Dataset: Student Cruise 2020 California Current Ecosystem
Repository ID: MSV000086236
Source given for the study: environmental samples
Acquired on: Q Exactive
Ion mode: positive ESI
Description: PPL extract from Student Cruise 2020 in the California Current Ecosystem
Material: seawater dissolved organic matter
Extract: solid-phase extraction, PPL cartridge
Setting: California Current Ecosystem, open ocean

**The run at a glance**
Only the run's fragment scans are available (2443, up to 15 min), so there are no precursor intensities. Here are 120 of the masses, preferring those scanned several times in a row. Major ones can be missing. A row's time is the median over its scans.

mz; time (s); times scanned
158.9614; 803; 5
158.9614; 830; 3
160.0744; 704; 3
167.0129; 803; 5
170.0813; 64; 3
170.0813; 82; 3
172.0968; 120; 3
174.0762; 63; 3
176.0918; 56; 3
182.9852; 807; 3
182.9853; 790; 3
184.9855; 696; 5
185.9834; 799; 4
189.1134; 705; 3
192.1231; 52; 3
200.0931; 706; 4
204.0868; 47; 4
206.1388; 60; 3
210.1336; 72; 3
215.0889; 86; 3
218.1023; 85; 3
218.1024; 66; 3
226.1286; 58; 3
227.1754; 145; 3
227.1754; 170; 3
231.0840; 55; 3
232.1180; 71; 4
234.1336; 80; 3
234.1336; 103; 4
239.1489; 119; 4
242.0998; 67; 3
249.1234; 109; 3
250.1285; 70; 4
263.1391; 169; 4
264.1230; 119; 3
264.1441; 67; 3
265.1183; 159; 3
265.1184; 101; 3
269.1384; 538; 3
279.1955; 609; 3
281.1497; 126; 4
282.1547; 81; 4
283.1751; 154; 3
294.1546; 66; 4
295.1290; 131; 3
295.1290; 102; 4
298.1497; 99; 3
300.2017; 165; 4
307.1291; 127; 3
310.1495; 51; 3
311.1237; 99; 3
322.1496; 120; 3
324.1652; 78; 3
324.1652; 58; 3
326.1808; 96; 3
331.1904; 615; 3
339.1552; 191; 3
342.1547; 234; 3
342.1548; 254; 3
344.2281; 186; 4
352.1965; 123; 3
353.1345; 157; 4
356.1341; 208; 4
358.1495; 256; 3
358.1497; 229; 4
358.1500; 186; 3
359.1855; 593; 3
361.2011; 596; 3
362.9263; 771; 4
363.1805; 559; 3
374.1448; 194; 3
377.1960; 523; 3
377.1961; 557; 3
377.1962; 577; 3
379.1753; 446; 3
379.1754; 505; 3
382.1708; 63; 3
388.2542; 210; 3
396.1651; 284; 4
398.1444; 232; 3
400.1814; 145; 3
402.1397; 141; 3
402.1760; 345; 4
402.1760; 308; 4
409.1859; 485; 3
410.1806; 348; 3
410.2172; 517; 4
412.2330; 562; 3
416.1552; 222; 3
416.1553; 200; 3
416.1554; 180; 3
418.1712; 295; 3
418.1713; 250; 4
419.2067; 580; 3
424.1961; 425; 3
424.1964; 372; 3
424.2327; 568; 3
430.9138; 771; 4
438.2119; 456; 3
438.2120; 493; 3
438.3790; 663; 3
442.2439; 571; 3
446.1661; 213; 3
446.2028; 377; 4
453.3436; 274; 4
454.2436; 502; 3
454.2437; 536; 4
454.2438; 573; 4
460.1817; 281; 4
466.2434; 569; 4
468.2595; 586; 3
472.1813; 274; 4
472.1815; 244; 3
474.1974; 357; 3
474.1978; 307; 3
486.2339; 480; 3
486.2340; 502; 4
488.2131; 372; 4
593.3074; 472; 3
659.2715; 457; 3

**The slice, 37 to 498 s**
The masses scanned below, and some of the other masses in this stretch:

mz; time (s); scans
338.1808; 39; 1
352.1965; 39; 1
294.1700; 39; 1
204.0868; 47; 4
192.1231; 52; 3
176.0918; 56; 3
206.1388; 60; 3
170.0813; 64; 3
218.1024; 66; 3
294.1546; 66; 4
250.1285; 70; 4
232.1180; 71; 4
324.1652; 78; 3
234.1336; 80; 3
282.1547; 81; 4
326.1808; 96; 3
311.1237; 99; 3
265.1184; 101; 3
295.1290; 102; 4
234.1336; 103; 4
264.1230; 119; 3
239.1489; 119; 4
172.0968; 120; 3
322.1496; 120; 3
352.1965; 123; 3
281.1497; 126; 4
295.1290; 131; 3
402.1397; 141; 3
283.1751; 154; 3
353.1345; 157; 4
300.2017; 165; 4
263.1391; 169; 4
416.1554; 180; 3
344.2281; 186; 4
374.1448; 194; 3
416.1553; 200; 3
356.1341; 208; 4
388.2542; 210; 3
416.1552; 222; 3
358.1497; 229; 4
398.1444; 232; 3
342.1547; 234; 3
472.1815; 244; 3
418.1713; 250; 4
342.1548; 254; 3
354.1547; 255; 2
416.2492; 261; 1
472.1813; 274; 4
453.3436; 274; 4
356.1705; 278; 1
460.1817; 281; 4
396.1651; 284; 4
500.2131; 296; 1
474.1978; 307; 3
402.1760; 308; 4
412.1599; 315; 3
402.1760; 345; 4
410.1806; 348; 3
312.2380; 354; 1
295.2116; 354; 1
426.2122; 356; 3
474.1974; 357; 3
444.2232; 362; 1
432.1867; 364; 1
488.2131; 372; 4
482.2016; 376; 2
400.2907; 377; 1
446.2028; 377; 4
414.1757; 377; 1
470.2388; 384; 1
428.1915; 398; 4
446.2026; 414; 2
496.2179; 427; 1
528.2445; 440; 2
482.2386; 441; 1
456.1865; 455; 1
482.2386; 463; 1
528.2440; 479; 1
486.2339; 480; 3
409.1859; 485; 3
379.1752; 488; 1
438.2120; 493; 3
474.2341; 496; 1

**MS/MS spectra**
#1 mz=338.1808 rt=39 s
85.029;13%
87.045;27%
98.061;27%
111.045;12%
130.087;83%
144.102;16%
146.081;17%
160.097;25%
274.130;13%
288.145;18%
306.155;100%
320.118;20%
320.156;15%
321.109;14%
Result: C14H28NO8+; most likely C14H27NO8 as [M+H]+. No structure assigned. Likely class: Organooxygen compounds.
Peaks:
- 85.029: C4H5O2+
- 87.045: C4H7O2+
- 98.061: C5H8NO+
- 111.045: C6H7O2+
- 130.087: C6H12NO2+
- 144.102: C7H14NO2+
- 146.081: C6H12NO3+
- 160.097: C7H14NO3+
- 274.130: C12H20NO6+
- 288.145: C13H22NO6+
- 306.155: C13H24NO7+

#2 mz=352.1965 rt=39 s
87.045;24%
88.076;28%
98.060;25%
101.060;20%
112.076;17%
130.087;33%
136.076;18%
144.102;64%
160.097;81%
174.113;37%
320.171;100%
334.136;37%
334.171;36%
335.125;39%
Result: C15H30NO8+; most likely C15H29NO8 as [M+H]+. No structure assigned. Likely class: Organooxygen compounds.
Peaks:
- 87.045: C4H7O2+
- 88.076: C4H10NO+
- 98.060: C5H8NO+
- 101.060: C5H9O2+
- 112.076: C6H10NO+
- 130.087: C6H12NO2+
- 136.076: C8H10NO+
- 144.102: C7H14NO2+
- 160.097: C7H14NO3+
- 174.113: C8H16NO3+
- 320.171: C14H26NO7+

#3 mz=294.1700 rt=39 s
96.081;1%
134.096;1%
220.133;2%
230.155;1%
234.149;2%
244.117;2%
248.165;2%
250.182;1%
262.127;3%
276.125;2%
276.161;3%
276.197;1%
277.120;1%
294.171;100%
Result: Ion formula C16H24NO4+; adduct and structure open.
Peaks:
- 96.081: C6H10N+
- 134.096: C9H12N+
- 220.133: C13H18NO2+
- 230.155: C15H20NO+
- 234.149: C14H20NO2+
- 248.165: C15H22NO2+
- 250.182: C15H24NO2+
- 276.161: C16H22NO3+
- 294.171: precursor

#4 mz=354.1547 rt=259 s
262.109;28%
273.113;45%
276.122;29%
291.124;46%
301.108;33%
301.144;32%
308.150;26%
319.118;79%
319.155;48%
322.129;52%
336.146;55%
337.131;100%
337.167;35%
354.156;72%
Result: Ion formula C17H24NO7+; adduct and structure open.
Peaks:
- 262.109: C14H16NO4+
- 273.113: C16H17O4+
- 291.124: C16H19O5+
- 301.108: C17H17O5+
- 308.150: C16H22NO5+
- 319.118: C17H19O6+
- 322.129: C16H20NO6+
- 336.146: C17H22NO6+
- 354.156: precursor

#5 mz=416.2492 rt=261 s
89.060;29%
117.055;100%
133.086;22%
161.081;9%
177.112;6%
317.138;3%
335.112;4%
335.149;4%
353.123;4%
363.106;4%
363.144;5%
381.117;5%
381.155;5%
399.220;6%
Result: [M+NH4]+ of C17H34O10; a weak lead is COC(=O)COCCOCCOCCOCCOCCOCCOCCO or something close to it. Likely class: Carboxylic acids and derivatives.
Peaks:
- 89.060: C4H9O2+
- 117.055: C5H9O3+
- 133.086: C6H13O3+
- 161.081: C7H13O4+
- 177.112: C8H17O4+
Candidates for C17H34O10 [M+NH4]+, with the chance of each:
- COC(=O)COCCOCCOCCOCCOCCOCCOCCO (0.38)
- something else (0.62)

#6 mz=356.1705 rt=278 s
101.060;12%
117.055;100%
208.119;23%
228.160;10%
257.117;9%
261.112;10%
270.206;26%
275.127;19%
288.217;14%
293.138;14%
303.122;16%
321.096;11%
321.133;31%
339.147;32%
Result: Ion formula C17H26NO7+; adduct and structure open.

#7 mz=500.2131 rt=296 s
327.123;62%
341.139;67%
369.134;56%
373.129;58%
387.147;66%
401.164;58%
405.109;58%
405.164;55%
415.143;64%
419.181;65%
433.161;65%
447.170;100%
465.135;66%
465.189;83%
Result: Ion formula C23H34NO11+; adduct and structure open.

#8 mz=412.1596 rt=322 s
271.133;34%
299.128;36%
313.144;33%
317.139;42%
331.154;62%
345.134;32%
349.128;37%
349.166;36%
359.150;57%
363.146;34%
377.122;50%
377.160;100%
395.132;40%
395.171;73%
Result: C19H26NO9+; most likely C19H22O9 as [M+NH4]+. No structure assigned.

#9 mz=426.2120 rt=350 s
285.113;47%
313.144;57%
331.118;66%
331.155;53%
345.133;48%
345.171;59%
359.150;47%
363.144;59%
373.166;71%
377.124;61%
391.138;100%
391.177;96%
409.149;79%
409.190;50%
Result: C21H32NO8+; most likely C21H28O8 as [M+NH4]+. No structure assigned.
Peaks:
- 313.144: C19H21O4+
- 331.118: C18H19O6+
- 331.155: C19H23O5+
- 345.133: C19H21O6+
- 345.171: C20H25O5+
- 359.150: C20H23O6+
- 373.166: C21H25O6+
- 391.177: C21H27O7+

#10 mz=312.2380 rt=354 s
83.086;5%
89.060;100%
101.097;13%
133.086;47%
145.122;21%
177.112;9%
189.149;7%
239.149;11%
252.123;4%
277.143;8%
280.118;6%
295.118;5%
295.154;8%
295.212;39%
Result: [M+NH4]+ of C14H30O6; best candidate, uncertain: 2-[2-[2-[2-(2-butoxyethoxy)ethoxy]ethoxy]ethoxy]ethanol, CCCCOCCOCCOCCOCCOCCO. Likely class: Organooxygen compounds.
Peaks:
- 83.086: C6H11+
- 89.060: C4H9O2+
- 101.097: C6H13O+
- 133.086: C6H13O3+
- 145.122: C8H17O2+
- 239.149: C10H23O6+
- 295.212: C14H31O6+
Candidates for C14H30O6 [M+NH4]+, with the chance of each:
- 2-[2-[2-[2-(2-butoxyethoxy)ethoxy]ethoxy]ethoxy]ethanol, CCCCOCCOCCOCCOCCOCCO (0.63)
- something else (0.37)

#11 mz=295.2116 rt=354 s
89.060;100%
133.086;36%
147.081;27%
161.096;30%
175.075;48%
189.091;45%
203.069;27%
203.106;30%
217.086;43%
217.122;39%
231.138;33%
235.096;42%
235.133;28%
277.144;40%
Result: Elutes with scan 10, and together they fit one molecule, C14H30O6, as [M+NH4]+ there and [M+H]+ here. The ion is then C14H31O6+.

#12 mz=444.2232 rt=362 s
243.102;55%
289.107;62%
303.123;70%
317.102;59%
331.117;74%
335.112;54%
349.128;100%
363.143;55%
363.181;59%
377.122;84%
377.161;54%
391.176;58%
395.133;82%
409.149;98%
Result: C21H34NO9+; most likely C21H30O9 as [M+NH4]+. No structure assigned. Much of the strong signal is not assigned to this ion.

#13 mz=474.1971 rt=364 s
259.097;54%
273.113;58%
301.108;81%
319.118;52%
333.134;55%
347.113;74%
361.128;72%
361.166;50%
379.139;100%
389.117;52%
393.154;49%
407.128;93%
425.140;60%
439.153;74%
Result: C21H32NO11+; most likely C21H28O11 as [M+NH4]+. No structure assigned.
Peaks:
- 259.097: C15H15O4+
- 333.134: C18H21O6+
- 347.113: C18H19O7+
- 361.166: C20H25O6+
- 379.139: C19H23O8+

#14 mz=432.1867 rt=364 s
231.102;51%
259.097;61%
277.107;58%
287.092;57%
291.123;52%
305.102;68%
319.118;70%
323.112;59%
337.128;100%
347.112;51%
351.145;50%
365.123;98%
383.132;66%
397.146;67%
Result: C19H30NO10+; most likely C19H26O10 as [M+NH4]+. No structure assigned.

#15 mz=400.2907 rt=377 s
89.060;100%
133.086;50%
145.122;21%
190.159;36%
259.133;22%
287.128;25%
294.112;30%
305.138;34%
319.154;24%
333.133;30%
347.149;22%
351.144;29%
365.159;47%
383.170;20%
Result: Ion formula probably C18H42NO8+. The call may need more than this one scan. Much of the strong signal is not assigned to this ion.

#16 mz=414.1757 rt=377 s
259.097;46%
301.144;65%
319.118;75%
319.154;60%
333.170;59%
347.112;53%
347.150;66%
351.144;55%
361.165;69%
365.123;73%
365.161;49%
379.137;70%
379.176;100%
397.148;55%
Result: C19H28NO9+; most likely C19H24O9 as [M+NH4]+. No structure assigned.

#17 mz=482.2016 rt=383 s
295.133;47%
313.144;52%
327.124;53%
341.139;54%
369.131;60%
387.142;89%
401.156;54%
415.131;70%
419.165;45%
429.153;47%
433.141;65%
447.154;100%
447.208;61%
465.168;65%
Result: Ion formula C23H32NO10+; adduct and structure open.

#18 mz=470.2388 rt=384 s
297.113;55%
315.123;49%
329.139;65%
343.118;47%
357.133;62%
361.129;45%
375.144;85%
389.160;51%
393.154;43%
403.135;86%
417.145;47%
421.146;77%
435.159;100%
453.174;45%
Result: Ion formula C23H36NO9+; adduct and structure open. Much of the strong signal is not assigned to this ion.

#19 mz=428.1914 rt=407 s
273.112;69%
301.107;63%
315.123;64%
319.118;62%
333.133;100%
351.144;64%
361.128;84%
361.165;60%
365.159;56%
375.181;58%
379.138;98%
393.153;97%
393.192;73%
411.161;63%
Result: C20H30NO9+; most likely C20H26O9 as [M+NH4]+. No structure assigned.

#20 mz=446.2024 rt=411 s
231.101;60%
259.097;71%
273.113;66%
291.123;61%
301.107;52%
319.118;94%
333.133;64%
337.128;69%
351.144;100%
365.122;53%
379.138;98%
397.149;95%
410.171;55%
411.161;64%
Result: C20H32NO10+; most likely C20H28O10 as [M+NH4]+. No structure assigned.

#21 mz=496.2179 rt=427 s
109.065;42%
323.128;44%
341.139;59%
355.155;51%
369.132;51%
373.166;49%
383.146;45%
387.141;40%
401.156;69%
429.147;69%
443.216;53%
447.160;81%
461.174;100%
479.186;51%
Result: Ion formula C24H34NO10+; adduct and structure open.

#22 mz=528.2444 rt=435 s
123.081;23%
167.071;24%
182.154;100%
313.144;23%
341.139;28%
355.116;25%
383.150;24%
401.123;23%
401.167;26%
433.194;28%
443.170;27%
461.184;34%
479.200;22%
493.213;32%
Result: Ion formula probably C25H38NO11+. Another ion of the same compound would help confirm this.

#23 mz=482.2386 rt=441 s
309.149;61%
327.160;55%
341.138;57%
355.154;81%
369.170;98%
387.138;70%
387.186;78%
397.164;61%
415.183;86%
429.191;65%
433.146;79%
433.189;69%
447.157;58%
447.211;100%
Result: Ion formula C24H36NO9+; adduct and structure open. A better scan would help confirm this. Much of the strong signal is not assigned to this ion.

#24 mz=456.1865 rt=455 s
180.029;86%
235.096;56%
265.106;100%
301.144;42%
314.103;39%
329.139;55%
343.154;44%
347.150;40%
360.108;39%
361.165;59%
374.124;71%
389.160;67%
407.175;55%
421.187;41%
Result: Ion formula probably C21H30NO10+.
Peaks:
- 180.029: C8H6NO4+
- 235.096: C13H15O4+
- 301.144: C18H21O4+
- 329.139: C19H21O5+
- 343.154: C20H23O5+
- 347.150: C19H23O6+
- 361.165: C20H25O6+
- 374.124: C19H20NO7+

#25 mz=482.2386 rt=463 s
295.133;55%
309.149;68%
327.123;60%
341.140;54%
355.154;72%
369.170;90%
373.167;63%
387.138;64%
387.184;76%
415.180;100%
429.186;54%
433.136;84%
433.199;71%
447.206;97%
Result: Ion formula C24H36NO9+; adduct and structure open. Much of the strong signal is not assigned to this ion.

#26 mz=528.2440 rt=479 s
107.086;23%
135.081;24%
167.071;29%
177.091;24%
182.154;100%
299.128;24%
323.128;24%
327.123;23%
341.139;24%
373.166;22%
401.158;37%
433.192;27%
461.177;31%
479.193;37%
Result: Ion formula probably C25H38NO11+. A better scan would help confirm this.
Peaks:
- 107.086: C8H11+
- 135.081: C9H11O+
- 167.071: C9H11O3+
- 177.091: C11H13O2+
- 182.154: C11H20NO+
- 479.193: C24H31O10+

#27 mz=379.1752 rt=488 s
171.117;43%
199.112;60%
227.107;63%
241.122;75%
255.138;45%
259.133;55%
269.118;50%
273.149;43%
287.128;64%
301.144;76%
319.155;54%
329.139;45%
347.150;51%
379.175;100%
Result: C20H27O7+; most likely C20H26O7 as [M+H]+. No structure assigned.
Peaks:
- 171.117: C13H15+
- 199.112: C14H15O+
- 227.107: C15H15O2+
- 241.122: C16H17O2+
- 255.138: C17H19O2+
- 259.133: C16H19O3+
- 269.118: C17H17O3+
- 273.149: C17H21O3+
- 287.128: C17H19O4+
- 301.144: C18H21O4+
- 319.155: C18H23O5+
- 329.139: C19H21O5+
- 347.150: C19H23O6+
- 379.175: precursor

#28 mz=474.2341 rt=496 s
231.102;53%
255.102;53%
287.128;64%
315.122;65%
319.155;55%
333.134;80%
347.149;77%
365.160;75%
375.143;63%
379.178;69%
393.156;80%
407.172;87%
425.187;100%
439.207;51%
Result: Ion formula probably C22H36NO10+.

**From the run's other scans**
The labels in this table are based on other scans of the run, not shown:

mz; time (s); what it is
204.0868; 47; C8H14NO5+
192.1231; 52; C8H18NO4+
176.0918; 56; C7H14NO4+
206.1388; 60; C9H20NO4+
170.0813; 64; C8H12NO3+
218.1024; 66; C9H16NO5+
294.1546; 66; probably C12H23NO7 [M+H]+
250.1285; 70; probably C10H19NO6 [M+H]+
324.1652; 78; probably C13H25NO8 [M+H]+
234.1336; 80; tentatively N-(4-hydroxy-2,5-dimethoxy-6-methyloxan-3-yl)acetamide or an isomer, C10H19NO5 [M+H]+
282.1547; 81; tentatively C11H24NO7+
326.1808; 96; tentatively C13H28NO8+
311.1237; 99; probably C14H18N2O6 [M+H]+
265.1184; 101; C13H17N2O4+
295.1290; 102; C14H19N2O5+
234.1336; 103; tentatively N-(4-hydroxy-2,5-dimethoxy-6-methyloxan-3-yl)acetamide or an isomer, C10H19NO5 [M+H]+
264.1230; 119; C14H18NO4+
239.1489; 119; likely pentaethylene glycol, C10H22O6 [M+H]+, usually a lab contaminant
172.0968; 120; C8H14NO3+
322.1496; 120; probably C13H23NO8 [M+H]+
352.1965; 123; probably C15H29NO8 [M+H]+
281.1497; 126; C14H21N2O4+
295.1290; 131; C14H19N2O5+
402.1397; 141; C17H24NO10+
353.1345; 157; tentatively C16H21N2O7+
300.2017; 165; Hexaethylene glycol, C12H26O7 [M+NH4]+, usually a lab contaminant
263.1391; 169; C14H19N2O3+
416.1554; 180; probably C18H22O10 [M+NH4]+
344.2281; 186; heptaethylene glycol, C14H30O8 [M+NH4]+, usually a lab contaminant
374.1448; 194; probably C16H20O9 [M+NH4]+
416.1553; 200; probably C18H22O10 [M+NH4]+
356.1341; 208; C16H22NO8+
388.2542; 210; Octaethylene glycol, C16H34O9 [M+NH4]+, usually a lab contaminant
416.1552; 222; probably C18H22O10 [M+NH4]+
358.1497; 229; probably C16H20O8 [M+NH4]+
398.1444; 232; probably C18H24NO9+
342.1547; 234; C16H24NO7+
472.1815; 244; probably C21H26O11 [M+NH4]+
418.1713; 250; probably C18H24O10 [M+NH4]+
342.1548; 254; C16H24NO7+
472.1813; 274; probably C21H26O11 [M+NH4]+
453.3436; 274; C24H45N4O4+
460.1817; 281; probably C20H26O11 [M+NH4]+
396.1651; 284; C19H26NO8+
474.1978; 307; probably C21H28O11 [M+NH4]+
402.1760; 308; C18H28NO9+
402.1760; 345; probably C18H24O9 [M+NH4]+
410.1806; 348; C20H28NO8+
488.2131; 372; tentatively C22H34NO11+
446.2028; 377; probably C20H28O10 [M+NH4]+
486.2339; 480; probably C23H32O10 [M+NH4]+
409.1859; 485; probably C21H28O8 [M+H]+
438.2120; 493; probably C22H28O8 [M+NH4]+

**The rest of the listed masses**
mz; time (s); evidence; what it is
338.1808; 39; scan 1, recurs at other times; probably C14H27NO8 [M+H]+ (perhaps background, or a peak's tail)
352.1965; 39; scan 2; probably C15H29NO8 [M+H]+
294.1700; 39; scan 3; C16H24NO4+
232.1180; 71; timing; probably [M+H-H2O]+ of the molecule that gives 250.1285 (C10H19NO6)
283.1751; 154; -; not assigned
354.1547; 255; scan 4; C17H24NO7+
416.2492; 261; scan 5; tentatively COC(=O)COCCOCCOCCOCCOCCOCCOCCO or an isomer, C17H34O10 [M+NH4]+, usually a lab contaminant
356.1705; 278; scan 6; probably C17H26NO7+
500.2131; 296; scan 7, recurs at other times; probably C23H34NO11+ (perhaps background, or a peak's tail)
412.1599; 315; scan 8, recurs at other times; probably C19H22O9 [M+NH4]+ (perhaps background, or a peak's tail)
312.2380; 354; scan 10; tentatively 2-[2-[2-[2-(2-butoxyethoxy)ethoxy]ethoxy]ethoxy]ethanol, C14H30O6 [M+NH4]+, usually a lab contaminant
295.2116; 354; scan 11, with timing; probably [M+H]+ of the molecule that gives 312.2380 (C14H30O6), usually a lab contaminant
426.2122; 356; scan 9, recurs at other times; probably C21H28O8 [M+NH4]+ (perhaps background, or a peak's tail)
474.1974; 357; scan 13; probably C21H28O11 [M+NH4]+
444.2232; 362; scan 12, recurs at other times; probably C21H30O9 [M+NH4]+ (the spectrum may be mixed) (perhaps background, or a peak's tail)
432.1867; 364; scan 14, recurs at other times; probably C19H26O10 [M+NH4]+ (perhaps background, or a peak's tail)
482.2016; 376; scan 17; probably C23H32NO10+
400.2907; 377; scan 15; tentatively C18H42NO8+ (the spectrum may be mixed)
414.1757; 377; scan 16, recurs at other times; probably C19H24O9 [M+NH4]+ (perhaps background, or a peak's tail)
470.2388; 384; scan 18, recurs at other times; probably C23H36NO9+ (the spectrum may be mixed) (perhaps background, or a peak's tail)
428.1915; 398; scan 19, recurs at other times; probably C20H26O9 [M+NH4]+ (perhaps background, or a peak's tail)
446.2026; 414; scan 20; probably C20H28O10 [M+NH4]+
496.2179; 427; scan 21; probably C24H34NO10+
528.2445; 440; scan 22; tentatively C25H38NO11+
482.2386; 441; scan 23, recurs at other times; probably C24H36NO9+ (the spectrum may be mixed) (perhaps background, or a peak's tail)
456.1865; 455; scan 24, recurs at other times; tentatively C21H30NO10+ (perhaps background, or a peak's tail)
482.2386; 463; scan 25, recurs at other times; probably C24H36NO9+ (the spectrum may be mixed) (perhaps background, or a peak's tail)
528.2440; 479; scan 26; tentatively C25H38NO11+
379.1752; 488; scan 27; probably C20H26O7 [M+H]+
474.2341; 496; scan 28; tentatively C22H36NO10+

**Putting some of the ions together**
- At 70 s, 2 masses probably come from one molecule, C10H19NO6: 250.1285 [M+H]+ and 232.1180 [M+H-H2O]+.
- At 354 s, 2 masses probably come from one molecule, tentatively 2-[2-[2-[2-(2-butoxyethoxy)ethoxy]ethoxy]ethoxy]ethanol (C14H30O6), usually a lab contaminant: 312.2380 [M+NH4]+ and 295.2116 [M+H]+.